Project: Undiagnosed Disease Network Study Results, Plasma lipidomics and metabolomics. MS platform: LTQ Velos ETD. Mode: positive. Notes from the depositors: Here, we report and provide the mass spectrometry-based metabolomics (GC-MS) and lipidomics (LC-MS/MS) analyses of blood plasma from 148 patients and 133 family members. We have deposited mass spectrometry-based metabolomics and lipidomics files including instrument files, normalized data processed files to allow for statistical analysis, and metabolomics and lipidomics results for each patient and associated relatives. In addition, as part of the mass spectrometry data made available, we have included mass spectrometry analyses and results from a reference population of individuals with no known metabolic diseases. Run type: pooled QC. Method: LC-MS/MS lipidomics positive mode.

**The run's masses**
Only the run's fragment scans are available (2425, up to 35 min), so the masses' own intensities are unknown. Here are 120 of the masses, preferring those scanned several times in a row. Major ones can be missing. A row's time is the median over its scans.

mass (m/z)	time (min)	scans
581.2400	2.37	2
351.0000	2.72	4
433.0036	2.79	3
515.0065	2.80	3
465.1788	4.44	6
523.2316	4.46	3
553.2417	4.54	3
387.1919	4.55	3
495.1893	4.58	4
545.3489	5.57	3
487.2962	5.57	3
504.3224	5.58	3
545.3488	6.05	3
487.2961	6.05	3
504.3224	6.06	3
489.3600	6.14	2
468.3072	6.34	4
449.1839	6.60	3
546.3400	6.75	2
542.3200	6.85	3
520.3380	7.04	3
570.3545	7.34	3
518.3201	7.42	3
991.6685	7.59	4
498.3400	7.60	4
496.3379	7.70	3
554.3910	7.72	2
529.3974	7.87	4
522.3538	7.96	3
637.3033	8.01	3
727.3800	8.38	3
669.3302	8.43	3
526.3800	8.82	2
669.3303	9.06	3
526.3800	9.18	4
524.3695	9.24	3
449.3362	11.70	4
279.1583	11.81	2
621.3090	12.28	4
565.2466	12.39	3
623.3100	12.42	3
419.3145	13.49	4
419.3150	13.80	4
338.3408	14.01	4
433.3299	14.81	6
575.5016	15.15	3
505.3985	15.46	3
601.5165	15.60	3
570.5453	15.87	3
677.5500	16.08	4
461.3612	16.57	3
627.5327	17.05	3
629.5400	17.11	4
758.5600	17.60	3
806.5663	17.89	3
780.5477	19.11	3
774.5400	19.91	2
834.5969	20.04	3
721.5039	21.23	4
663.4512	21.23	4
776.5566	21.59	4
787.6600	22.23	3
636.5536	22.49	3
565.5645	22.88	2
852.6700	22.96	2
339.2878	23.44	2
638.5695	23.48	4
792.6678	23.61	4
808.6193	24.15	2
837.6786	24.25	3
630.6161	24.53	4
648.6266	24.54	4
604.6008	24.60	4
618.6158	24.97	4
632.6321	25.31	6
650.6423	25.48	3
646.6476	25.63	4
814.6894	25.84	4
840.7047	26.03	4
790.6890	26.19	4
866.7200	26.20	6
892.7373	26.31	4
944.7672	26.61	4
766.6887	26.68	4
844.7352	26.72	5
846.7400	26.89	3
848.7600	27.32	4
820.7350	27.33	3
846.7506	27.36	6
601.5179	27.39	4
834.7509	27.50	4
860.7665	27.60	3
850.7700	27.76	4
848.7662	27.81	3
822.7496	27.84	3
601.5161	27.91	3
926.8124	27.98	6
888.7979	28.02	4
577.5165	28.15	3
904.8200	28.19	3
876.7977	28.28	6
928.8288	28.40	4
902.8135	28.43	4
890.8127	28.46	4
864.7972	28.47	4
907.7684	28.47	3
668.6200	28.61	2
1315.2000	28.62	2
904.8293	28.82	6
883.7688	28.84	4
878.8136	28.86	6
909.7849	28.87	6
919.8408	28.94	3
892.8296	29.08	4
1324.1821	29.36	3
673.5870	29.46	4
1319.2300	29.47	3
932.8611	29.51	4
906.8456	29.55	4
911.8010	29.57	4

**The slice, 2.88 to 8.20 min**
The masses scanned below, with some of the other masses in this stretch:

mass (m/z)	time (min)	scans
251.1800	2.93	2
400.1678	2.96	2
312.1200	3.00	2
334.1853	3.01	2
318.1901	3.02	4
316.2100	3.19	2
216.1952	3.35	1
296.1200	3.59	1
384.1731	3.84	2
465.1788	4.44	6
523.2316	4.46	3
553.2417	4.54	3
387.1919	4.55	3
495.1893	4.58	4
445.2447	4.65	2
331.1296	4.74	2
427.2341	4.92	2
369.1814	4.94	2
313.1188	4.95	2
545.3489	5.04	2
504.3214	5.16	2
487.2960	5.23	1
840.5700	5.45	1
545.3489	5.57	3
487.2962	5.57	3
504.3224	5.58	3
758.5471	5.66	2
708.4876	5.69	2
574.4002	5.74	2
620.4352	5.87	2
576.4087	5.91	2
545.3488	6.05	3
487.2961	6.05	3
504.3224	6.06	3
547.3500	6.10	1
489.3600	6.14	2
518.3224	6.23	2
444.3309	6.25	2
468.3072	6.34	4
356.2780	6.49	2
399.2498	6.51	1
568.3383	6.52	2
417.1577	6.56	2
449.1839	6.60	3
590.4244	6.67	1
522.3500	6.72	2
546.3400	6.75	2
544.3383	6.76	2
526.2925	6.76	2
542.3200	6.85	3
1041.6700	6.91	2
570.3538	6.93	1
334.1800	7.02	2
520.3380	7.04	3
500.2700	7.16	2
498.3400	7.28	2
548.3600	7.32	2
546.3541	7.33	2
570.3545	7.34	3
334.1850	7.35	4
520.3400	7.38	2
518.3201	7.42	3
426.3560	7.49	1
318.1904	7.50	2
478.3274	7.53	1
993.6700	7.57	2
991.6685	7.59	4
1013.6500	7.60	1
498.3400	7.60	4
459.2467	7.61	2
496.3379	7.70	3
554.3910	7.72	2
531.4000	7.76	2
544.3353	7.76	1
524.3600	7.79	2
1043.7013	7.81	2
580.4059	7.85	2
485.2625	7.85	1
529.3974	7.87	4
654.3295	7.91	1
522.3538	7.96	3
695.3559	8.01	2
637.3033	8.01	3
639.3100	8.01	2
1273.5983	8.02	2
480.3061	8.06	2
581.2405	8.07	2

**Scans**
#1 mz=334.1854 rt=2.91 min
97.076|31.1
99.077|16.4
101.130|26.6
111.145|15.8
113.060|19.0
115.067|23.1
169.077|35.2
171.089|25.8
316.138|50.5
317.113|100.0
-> The ion is C15H28NO7+. A better scan would help confirm this. Some main peaks are unassigned, so the spectrum may be mixed.

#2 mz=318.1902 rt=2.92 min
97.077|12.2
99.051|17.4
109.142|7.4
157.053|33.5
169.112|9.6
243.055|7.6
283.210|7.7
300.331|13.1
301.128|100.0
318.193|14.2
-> The ion is C15H28NO6+. A better scan would help confirm this. Some main peaks are unassigned, so the spectrum may be mixed.

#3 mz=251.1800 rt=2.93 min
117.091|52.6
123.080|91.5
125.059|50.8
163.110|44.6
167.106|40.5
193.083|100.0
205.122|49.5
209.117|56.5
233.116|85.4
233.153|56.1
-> Low-mass fragments fit 117.091 C6H13O2+. Formula: undetermined. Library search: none.

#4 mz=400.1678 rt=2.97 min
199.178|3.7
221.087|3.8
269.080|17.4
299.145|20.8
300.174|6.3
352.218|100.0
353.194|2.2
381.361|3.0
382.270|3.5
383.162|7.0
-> The ion is C21H26N3O3S+. A better scan would help confirm this.

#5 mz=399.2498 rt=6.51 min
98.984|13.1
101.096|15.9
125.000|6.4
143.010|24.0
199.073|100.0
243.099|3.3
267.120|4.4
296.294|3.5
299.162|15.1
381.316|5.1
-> [M+H]+ of C18H39O7P. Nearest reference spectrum Tri(butoxyethyl)phosphate, CCCCOCCOP(=O)(OCCOCCCC)OCCOCCCC; the fit is partial, so an isomer is as likely. (Organic phosphoric acids and derivatives).
Fragment ions: 125.000: C2H6O4P+; 143.010: C2H8O5P+; 199.073: C6H16O5P+; 243.099: C8H20O6P+; 299.162: C12H28O6P+

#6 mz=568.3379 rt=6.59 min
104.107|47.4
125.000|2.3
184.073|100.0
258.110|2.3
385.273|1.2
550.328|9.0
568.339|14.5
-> lysophosphatidylcholine; LPC 22:6; C30H50NO7P; [M+H]+.
Fragment ions: 104.107: C5H14NO+; 184.073: C5H15NO4P+; 550.328: C30H49NO6P+ (loss of H2O); 568.339: C30H51NO7P+ precursor

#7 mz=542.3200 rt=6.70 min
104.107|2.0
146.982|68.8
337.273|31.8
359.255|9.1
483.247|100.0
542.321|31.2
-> Likely formula C26H50NO7P ([M+Na]+, ion C26H50NNaO7P+). Class: Glycerophospholipids.
Fragment ions: 146.982: C2H5NaO4P+; 337.273: C21H37O3+; 359.255: C21H36NaO3+; 483.247: C23H41NaO7P+ (loss of C3H9N); 542.321: C26H50NNaO7P+ precursor

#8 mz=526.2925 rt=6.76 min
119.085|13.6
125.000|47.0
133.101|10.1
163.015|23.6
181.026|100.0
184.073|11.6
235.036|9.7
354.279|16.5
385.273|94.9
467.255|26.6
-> The ion is C27H45NO7P+. Class: Glycerophospholipids.
Fragment ions: 119.085: C9H11+; 125.000: C2H6O4P+; 133.101: C10H13+; 163.015: C5H8O4P+; 181.026: C5H10O5P+; 184.073: C5H15NO4P+; 235.036: C8H12O6P+; 354.279: C24H36NO+; 385.273: C25H37O3+; 467.255: C25H40O6P+ (loss of C2H5NO)

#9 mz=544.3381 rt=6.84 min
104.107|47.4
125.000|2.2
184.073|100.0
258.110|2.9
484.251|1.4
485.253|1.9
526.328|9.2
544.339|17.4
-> Level 3: LPC 20:4 | C28H50NO7P | [M+H]+.
Fragment ions: 104.107: C5H14NO+; 184.073: C5H15NO4P+; 526.328: C28H49NO6P+ (loss of H2O); 544.339: C28H51NO7P+ precursor

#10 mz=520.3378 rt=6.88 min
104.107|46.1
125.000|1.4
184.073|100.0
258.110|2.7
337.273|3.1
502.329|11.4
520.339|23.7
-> [M+H]+ of LPC 18:2, C26H50NO7P (rule-based lipid annotation).
Fragment ions: 104.107: C5H14NO+; 184.073: C5H15NO4P+; 502.329: C26H49NO6P+ (loss of H2O); 520.339: C26H51NO7P+ precursor

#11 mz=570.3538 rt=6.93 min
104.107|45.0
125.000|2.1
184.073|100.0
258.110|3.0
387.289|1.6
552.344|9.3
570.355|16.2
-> Fragments are those of a lysophosphatidylcholine. Mass fits LPC 22:5, C30H52NO7P, as [M+H]+. The chain is known only by its carbons and double bonds.
Fragment ions: 104.107: C5H14NO+; 184.073: C5H15NO4P+; 552.344: C30H51NO6P+ (loss of H2O); 570.355: C30H53NO7P+ precursor

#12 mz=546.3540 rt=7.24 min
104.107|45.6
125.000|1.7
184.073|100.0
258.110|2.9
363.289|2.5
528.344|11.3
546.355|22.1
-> [M+H]+ of LPC 20:3, C28H52NO7P (rule-based lipid annotation).
Fragment ions: 104.107: C5H14NO+; 184.073: C5H15NO4P+; 528.344: C28H51NO6P+ (loss of H2O); 546.355: C28H53NO7P+ precursor

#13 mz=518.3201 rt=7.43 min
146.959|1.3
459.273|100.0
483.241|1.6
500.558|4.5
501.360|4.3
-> The ion is C24H50NNaO7P+. A better scan would help confirm this.

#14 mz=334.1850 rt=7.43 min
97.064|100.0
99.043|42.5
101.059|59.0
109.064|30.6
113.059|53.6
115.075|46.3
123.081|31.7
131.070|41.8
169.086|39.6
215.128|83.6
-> Likely formula C15H24O7 ([M+NH4]+, ion C15H28NO7+). A better scan would help confirm this.
Fragment ions: 97.064: C6H9O+; 99.043: C5H7O2+; 101.059: C5H9O2+; 109.064: C7H9O+; 113.059: C6H9O2+; 115.075: C6H11O2+; 123.081: C8H11O+; 131.070: C6H11O3+; 169.086: C9H13O3+; 215.128: C11H19O4+

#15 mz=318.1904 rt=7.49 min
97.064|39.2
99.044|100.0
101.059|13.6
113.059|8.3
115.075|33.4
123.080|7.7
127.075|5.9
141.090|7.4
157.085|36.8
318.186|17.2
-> Likely formula C15H24O6 ([M+NH4]+, ion C15H28NO6+).
Fragment ions: 97.064: C6H9O+; 99.044: C5H7O2+; 101.059: C5H9O2+; 113.059: C6H9O2+; 115.075: C6H11O2+; 123.080: C8H11O+; 127.075: C7H11O2+; 141.090: C8H13O2+; 157.085: C8H13O3+
Possible structures for C15H24O6 [M+NH4]+ (probability): CC=COC1C(C2COC(C)(C)O2)OC2OC(C)(C)OC21: 0.11; something else: 0.89

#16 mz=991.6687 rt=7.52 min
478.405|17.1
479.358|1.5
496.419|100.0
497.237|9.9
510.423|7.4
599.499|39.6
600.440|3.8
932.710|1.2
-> The ion is C48H101N2O14P2+. A better scan would help confirm this.
Fragment ions: 599.499: C34H67N2O6+

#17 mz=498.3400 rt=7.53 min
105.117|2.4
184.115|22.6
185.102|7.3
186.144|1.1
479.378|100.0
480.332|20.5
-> Tentative composition C27H48NO7+. A better scan would help confirm this. Some main peaks are unassigned, so the spectrum may be mixed.

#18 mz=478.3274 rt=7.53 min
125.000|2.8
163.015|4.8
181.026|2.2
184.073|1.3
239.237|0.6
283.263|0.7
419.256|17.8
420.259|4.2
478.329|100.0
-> The ion is C24H49NO6P+. Class: Glycerophospholipids.
Fragment ions: 125.000: C2H6O4P+; 163.015: C5H8O4P+; 181.026: C5H10O5P+; 184.073: C5H15NO4P+; 419.256: C21H40O6P+ (loss of C3H9N); 478.329: C24H49NO6P+ precursor

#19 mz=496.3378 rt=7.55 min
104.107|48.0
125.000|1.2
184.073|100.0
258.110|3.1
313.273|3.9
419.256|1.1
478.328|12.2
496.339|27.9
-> Level 3: LPC 16:0 | C24H50NO7P | [M+H]+.
Fragment ions: 104.107: C5H14NO+; 184.073: C5H15NO4P+; 478.328: C24H49NO6P+ (loss of H2O); 496.339: C24H51NO7P+ precursor

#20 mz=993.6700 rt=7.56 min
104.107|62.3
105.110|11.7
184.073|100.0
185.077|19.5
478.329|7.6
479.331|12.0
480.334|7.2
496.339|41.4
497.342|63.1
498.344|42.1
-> Tentative composition C48H101N2O14P2+. What was isolated is the M+2 isotope of that ion.

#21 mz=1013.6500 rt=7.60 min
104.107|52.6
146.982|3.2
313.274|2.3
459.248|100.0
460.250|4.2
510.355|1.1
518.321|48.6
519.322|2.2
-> The ion is C48H100N2NaO14P2+. Class: Glycerophospholipids.
Fragment ions: 104.107: C5H14NO+

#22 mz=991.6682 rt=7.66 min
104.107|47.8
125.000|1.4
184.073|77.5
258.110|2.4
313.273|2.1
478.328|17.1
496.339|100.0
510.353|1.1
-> The ion is C48H101N2O14P2+. Class: Glycerophospholipids.
Fragment ions: 104.107: C5H14NO+; 184.073: C5H15NO4P+

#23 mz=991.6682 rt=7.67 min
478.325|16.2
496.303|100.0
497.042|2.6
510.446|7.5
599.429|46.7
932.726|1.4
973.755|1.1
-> The ion is C48H101N2O14P2+. A better scan would help confirm this.

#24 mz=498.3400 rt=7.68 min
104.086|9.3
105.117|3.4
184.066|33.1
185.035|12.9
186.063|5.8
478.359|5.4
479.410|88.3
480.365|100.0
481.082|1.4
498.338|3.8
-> Tentative composition C27H48NO7+. A better scan would help confirm this. Some main peaks are unassigned, so the spectrum may be mixed.

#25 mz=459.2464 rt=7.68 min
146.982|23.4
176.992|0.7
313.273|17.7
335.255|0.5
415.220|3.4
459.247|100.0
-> Tentatively C=COP(=O)(O)OCC(O)COC(=O)CCCCCCCCCCCCCCC or a related isomer (C21H41O7P, [M+Na]+). Class: Glycerophospholipids.
Fragment ions: 146.982: C2H5NaO4P+; 313.273: C19H37O3+; 415.220: C19H37NaO6P+ (loss of C2H4O); 459.247: C21H41NaO7P+ precursor
Possible structures for C21H41O7P [M+Na]+ (probability): C=COP(=O)(O)OCC(O)COC(=O)CCCCCCCCCCCCCCC: 0.25; CCCCCCCCCCCCCCCC(=O)OCC(O)COP1(=O)OCCO1 (in silico): 0.10; something else: 0.65

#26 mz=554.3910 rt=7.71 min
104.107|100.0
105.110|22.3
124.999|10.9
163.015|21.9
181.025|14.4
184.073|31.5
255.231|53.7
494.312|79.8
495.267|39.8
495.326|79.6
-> Tentative composition C26H57N3O7P+. A better scan would help confirm this.
Fragment ions: 104.107: C5H14NO+; 163.015: C5H8O4P+; 184.073: C5H15NO4P+; 255.231: C16H31O2+

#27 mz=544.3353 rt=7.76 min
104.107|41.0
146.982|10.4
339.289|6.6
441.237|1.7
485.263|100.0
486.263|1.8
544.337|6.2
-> [M+Na]+ of LPC 18:1, C26H52NO7P; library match, given at the level the spectrum supports. Class: lysophosphatidylcholine.
Fragment ions: 104.107: C5H14NO+; 146.982: C2H5NaO4P+; 339.289: C21H39O3+; 441.237: C21H39NaO6P+; 485.263: C23H43NaO7P+ (loss of C3H9N); 544.337: C26H52NNaO7P+ precursor

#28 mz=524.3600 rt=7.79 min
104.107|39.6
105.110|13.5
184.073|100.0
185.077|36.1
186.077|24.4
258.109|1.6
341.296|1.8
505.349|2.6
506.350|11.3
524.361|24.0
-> The ion is C26H53NO7P+. Class: Glycerophospholipids. What was isolated is the M+2 isotope of that ion.

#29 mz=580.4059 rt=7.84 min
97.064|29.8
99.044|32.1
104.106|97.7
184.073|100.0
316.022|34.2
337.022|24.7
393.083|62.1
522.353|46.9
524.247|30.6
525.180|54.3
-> Tentative composition C28H59N3O7P+. A better scan would help confirm this.
Fragment ions: 97.064: C6H9O+; 99.044: C5H7O2+; 104.106: C5H14NO+; 184.073: C5H15NO4P+; 522.353: C26H53NO7P+ (loss of C2H6N2)

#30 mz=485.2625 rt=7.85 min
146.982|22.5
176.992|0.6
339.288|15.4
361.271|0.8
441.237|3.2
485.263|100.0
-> Likely formula C23H43O7P ([M+Na]+, ion C23H43NaO7P+). Class: Glycerophospholipids.
Fragment ions: 146.982: C2H5NaO4P+; 339.288: C21H39O3+; 441.237: C21H39NaO6P+ (loss of C2H4O); 485.263: C23H43NaO7P+ precursor
Possible structures for C23H43O7P [M+Na]+ (probability): CCCCCCCCC=CCCCCCCCC(=O)OCC(O)COP1(=O)OCCO1 (in silico): 0.17; C=COP(=O)(O)OCC(O)COC(=O)CCCCCCCC=CCCCCCCCC (in silico): 0.03; something else: 0.80

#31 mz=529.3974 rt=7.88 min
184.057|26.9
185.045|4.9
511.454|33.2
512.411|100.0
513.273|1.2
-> Tentative composition C32H53N2O4+. A better scan would help confirm this. Some main peaks are unassigned, so the spectrum may be mixed.

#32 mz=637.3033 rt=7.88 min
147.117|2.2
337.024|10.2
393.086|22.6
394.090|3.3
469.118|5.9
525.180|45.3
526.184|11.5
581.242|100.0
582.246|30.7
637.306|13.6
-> Tentative composition C33H51O8P2+.
Fragment ions: 337.024: C11H15O8P2+; 393.086: C15H23O8P2+; 469.118: C21H27O8P2+; 525.180: C25H35O8P2+; 581.242: C29H43O8P2+ (loss of C4H8); 637.306: C33H51O8P2+ precursor
Possible structures for C33H50O8P2 [M+H]+ (probability): CC(C)(C)c1ccc(OP2(=O)OCC3(CO2)COP(=O)(Oc2ccc(C(C)(C)C)cc2C(C)(C)C)OC3)c(C(C)(C)C)c1: 0.47; something else: 0.53

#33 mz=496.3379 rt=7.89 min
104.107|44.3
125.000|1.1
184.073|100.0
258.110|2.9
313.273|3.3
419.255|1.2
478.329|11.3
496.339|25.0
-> [M+H]+ of LPC 16:0, C24H50NO7P (rule-based lipid annotation). Branching and the place of the chain on the backbone are not determined.
Fragment ions: 104.107: C5H14NO+; 184.073: C5H15NO4P+; 478.329: C24H49NO6P+ (loss of H2O); 496.339: C24H51NO7P+ precursor

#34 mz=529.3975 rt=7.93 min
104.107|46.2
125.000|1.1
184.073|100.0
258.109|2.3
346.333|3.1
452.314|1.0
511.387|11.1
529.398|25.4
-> Neutral losses: H2O to 511.387. Candidate ion formulas, none certain: C32H53N2O4+, score 0.80; C25H58N2O7P+, score 0.18. The first would be C32H52N2O4 as [M+H]+. Under C32H53N2O4+: fragment formulas: 511.387 C32H51N2O3+, 104.107 C5H14NO+. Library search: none.

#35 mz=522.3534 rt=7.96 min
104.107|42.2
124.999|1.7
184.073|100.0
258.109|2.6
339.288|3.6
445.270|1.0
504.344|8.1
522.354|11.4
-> [M+H]+ of LPC 18:1, C26H52NO7P (rule-based lipid annotation).
Fragment ions: 104.107: C5H14NO+; 184.073: C5H15NO4P+; 504.344: C26H51NO6P+ (loss of H2O); 522.354: C26H53NO7P+ precursor

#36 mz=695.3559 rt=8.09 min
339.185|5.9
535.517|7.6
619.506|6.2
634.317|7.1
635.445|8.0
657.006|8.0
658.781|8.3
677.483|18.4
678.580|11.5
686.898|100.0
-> Tentative composition C35H57N2O8P2+. This ion alone may not settle the call. Some main peaks are unassigned, so the spectrum may be mixed.

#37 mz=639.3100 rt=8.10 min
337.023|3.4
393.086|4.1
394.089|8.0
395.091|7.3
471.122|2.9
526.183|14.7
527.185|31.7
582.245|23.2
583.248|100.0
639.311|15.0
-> Neutral losses: C4H8 to 583.248. Candidate ion formulas, none certain: C31H47N2O12+, score 0.13. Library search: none.

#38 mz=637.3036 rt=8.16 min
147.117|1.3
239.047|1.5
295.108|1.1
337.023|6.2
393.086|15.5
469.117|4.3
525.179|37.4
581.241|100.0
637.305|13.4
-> Tentative composition C33H51O8P2+. This ion alone may not settle the call.
Fragment ions: 337.023: C11H15O8P2+; 393.086: C15H23O8P2+; 469.117: C21H27O8P2+; 525.179: C25H35O8P2+; 581.241: C29H43O8P2+ (loss of C4H8); 637.305: C33H51O8P2+ precursor

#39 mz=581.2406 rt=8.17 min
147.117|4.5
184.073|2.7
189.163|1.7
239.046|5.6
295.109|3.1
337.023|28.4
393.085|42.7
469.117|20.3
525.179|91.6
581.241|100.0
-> Neutral losses: C4H8 to 525.179. Candidate ion formulas, none certain: C29H43O8P2+, score 0.19. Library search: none.

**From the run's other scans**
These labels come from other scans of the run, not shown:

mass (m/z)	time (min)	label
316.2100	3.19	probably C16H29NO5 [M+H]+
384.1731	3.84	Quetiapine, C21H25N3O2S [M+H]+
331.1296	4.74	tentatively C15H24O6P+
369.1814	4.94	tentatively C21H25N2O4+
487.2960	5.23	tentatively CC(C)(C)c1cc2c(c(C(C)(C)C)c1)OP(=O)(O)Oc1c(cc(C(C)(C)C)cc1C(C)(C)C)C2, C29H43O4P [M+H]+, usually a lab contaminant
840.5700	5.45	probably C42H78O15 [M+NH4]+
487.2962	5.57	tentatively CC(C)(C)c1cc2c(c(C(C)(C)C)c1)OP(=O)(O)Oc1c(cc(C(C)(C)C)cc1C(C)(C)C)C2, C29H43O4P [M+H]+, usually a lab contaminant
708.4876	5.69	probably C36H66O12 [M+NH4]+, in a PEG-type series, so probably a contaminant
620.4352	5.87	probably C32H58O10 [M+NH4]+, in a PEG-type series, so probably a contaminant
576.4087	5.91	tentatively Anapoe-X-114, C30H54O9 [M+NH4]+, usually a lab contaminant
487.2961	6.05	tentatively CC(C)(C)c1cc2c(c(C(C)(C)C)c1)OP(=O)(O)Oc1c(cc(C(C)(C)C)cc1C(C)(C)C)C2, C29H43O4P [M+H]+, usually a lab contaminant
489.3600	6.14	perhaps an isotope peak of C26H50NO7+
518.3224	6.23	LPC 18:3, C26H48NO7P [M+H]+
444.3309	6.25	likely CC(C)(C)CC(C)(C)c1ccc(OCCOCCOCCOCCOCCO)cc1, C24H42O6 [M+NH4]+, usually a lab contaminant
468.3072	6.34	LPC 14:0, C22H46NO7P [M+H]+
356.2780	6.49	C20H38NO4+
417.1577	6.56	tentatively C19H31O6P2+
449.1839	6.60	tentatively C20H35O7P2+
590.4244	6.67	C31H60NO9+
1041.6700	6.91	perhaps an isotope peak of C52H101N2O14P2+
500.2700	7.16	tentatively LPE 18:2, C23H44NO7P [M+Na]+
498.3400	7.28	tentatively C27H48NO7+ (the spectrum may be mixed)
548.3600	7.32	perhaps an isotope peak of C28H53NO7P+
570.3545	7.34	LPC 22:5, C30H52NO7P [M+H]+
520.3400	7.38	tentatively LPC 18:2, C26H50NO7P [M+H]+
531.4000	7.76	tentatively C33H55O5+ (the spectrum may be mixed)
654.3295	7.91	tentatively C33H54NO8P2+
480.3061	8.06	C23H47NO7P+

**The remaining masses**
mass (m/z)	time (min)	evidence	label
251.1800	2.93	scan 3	unassigned
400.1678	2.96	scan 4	probably C21H26N3O3S+
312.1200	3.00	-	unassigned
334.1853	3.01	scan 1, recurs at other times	probably C15H28NO7+ (the spectrum may be mixed) (perhaps background, or a peak's tail)
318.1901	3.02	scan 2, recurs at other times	probably C15H28NO6+ (the spectrum may be mixed) (perhaps background, or a peak's tail)
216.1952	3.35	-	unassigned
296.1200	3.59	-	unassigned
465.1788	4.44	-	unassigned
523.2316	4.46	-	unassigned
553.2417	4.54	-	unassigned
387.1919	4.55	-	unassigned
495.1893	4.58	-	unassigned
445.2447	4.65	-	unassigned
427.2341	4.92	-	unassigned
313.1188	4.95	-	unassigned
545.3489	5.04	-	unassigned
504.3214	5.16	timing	probably [M+NH4]+ of the molecule that gives 487.2960 (C29H43O4P), usually a lab contaminant
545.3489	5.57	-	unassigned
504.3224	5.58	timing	probably [M+NH4]+ of the molecule that gives 487.2962 (C29H43O4P), usually a lab contaminant
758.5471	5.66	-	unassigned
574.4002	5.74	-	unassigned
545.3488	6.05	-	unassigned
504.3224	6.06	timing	probably [M+NH4]+ of the molecule that gives 487.2961 (C29H43O4P), usually a lab contaminant
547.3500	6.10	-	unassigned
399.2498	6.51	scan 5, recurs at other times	tentatively Tri(butoxyethyl)phosphate or an isomer, C18H39O7P [M+H]+, usually a lab contaminant (perhaps background, or a peak's tail)
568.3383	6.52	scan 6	LPC 22:6, C30H50NO7P [M+H]+
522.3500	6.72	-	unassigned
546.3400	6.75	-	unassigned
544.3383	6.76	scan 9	LPC 20:4, C28H50NO7P [M+H]+
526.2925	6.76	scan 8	C27H45NO7P+
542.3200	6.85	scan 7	probably C26H50NO7P [M+Na]+
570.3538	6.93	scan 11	LPC 22:5, C30H52NO7P [M+H]+
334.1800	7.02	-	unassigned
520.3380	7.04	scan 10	LPC 18:2, C26H50NO7P [M+H]+
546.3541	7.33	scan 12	LPC 20:3, C28H52NO7P [M+H]+
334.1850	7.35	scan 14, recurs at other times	probably C15H24O7 [M+NH4]+ (perhaps background, or a peak's tail)
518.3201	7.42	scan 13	probably C24H50NNaO7P+
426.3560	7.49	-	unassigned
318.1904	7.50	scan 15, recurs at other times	probably C15H24O6 [M+NH4]+ (perhaps background, or a peak's tail)
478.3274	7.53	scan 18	C24H49NO6P+
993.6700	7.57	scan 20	perhaps an isotope peak of C48H101N2O14P2+
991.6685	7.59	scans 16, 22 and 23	probably C48H101N2O14P2+
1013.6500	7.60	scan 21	C48H100N2NaO14P2+
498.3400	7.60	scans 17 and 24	tentatively C27H48NO7+ (the spectrum may be mixed)
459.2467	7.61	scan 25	tentatively C=COP(=O)(O)OCC(O)COC(=O)CCCCCCCCCCCCCCC or an isomer, C21H41O7P [M+Na]+
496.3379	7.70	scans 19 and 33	LPC 16:0, C24H50NO7P [M+H]+
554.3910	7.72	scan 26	tentatively C26H57N3O7P+
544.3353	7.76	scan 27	putatively LPC 18:1, C26H52NO7P [M+Na]+
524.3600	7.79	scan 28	perhaps an isotope peak of C26H53NO7P+
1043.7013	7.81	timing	probably [2M+H]+ of the molecule that gives 544.3353 (putatively LPC 18:1)
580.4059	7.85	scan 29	tentatively C28H59N3O7P+
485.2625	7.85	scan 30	probably C23H43O7P [M+Na]+
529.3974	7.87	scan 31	tentatively C32H53N2O4+ (the spectrum may be mixed)
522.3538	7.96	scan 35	LPC 18:1, C26H52NO7P [M+H]+
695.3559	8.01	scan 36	tentatively C35H57N2O8P2+ (the spectrum may be mixed)
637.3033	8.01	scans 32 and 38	tentatively C33H51O8P2+
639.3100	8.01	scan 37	unassigned
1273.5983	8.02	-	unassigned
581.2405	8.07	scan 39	unassigned

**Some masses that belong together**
- At 5.23 min, 2 masses probably come from one molecule, tentatively CC(C)(C)c1cc2c(c(C(C)(C)C)c1)OP(=O)(O)Oc1c(cc(C(C)(C)C)cc1C(C)(C)C)C2 (C29H43O4P), usually a lab contaminant: 487.2960 [M+H]+ and 504.3214 [M+NH4]+.
- At 5.57 min, 2 masses probably come from one molecule, tentatively CC(C)(C)c1cc2c(c(C(C)(C)C)c1)OP(=O)(O)Oc1c(cc(C(C)(C)C)cc1C(C)(C)C)C2 (C29H43O4P), usually a lab contaminant: 487.2962 [M+H]+ and 504.3224 [M+NH4]+.
- At 6.05 min, 2 masses probably come from one molecule, tentatively CC(C)(C)c1cc2c(c(C(C)(C)C)c1)OP(=O)(O)Oc1c(cc(C(C)(C)C)cc1C(C)(C)C)C2 (C29H43O4P), usually a lab contaminant: 487.2961 [M+H]+ and 504.3224 [M+NH4]+.
- At 7.76 min, 2 masses probably come from one molecule, putatively LPC 18:1 (C26H52NO7P): 544.3353 [M+Na]+ and 1043.7013 [2M+H]+.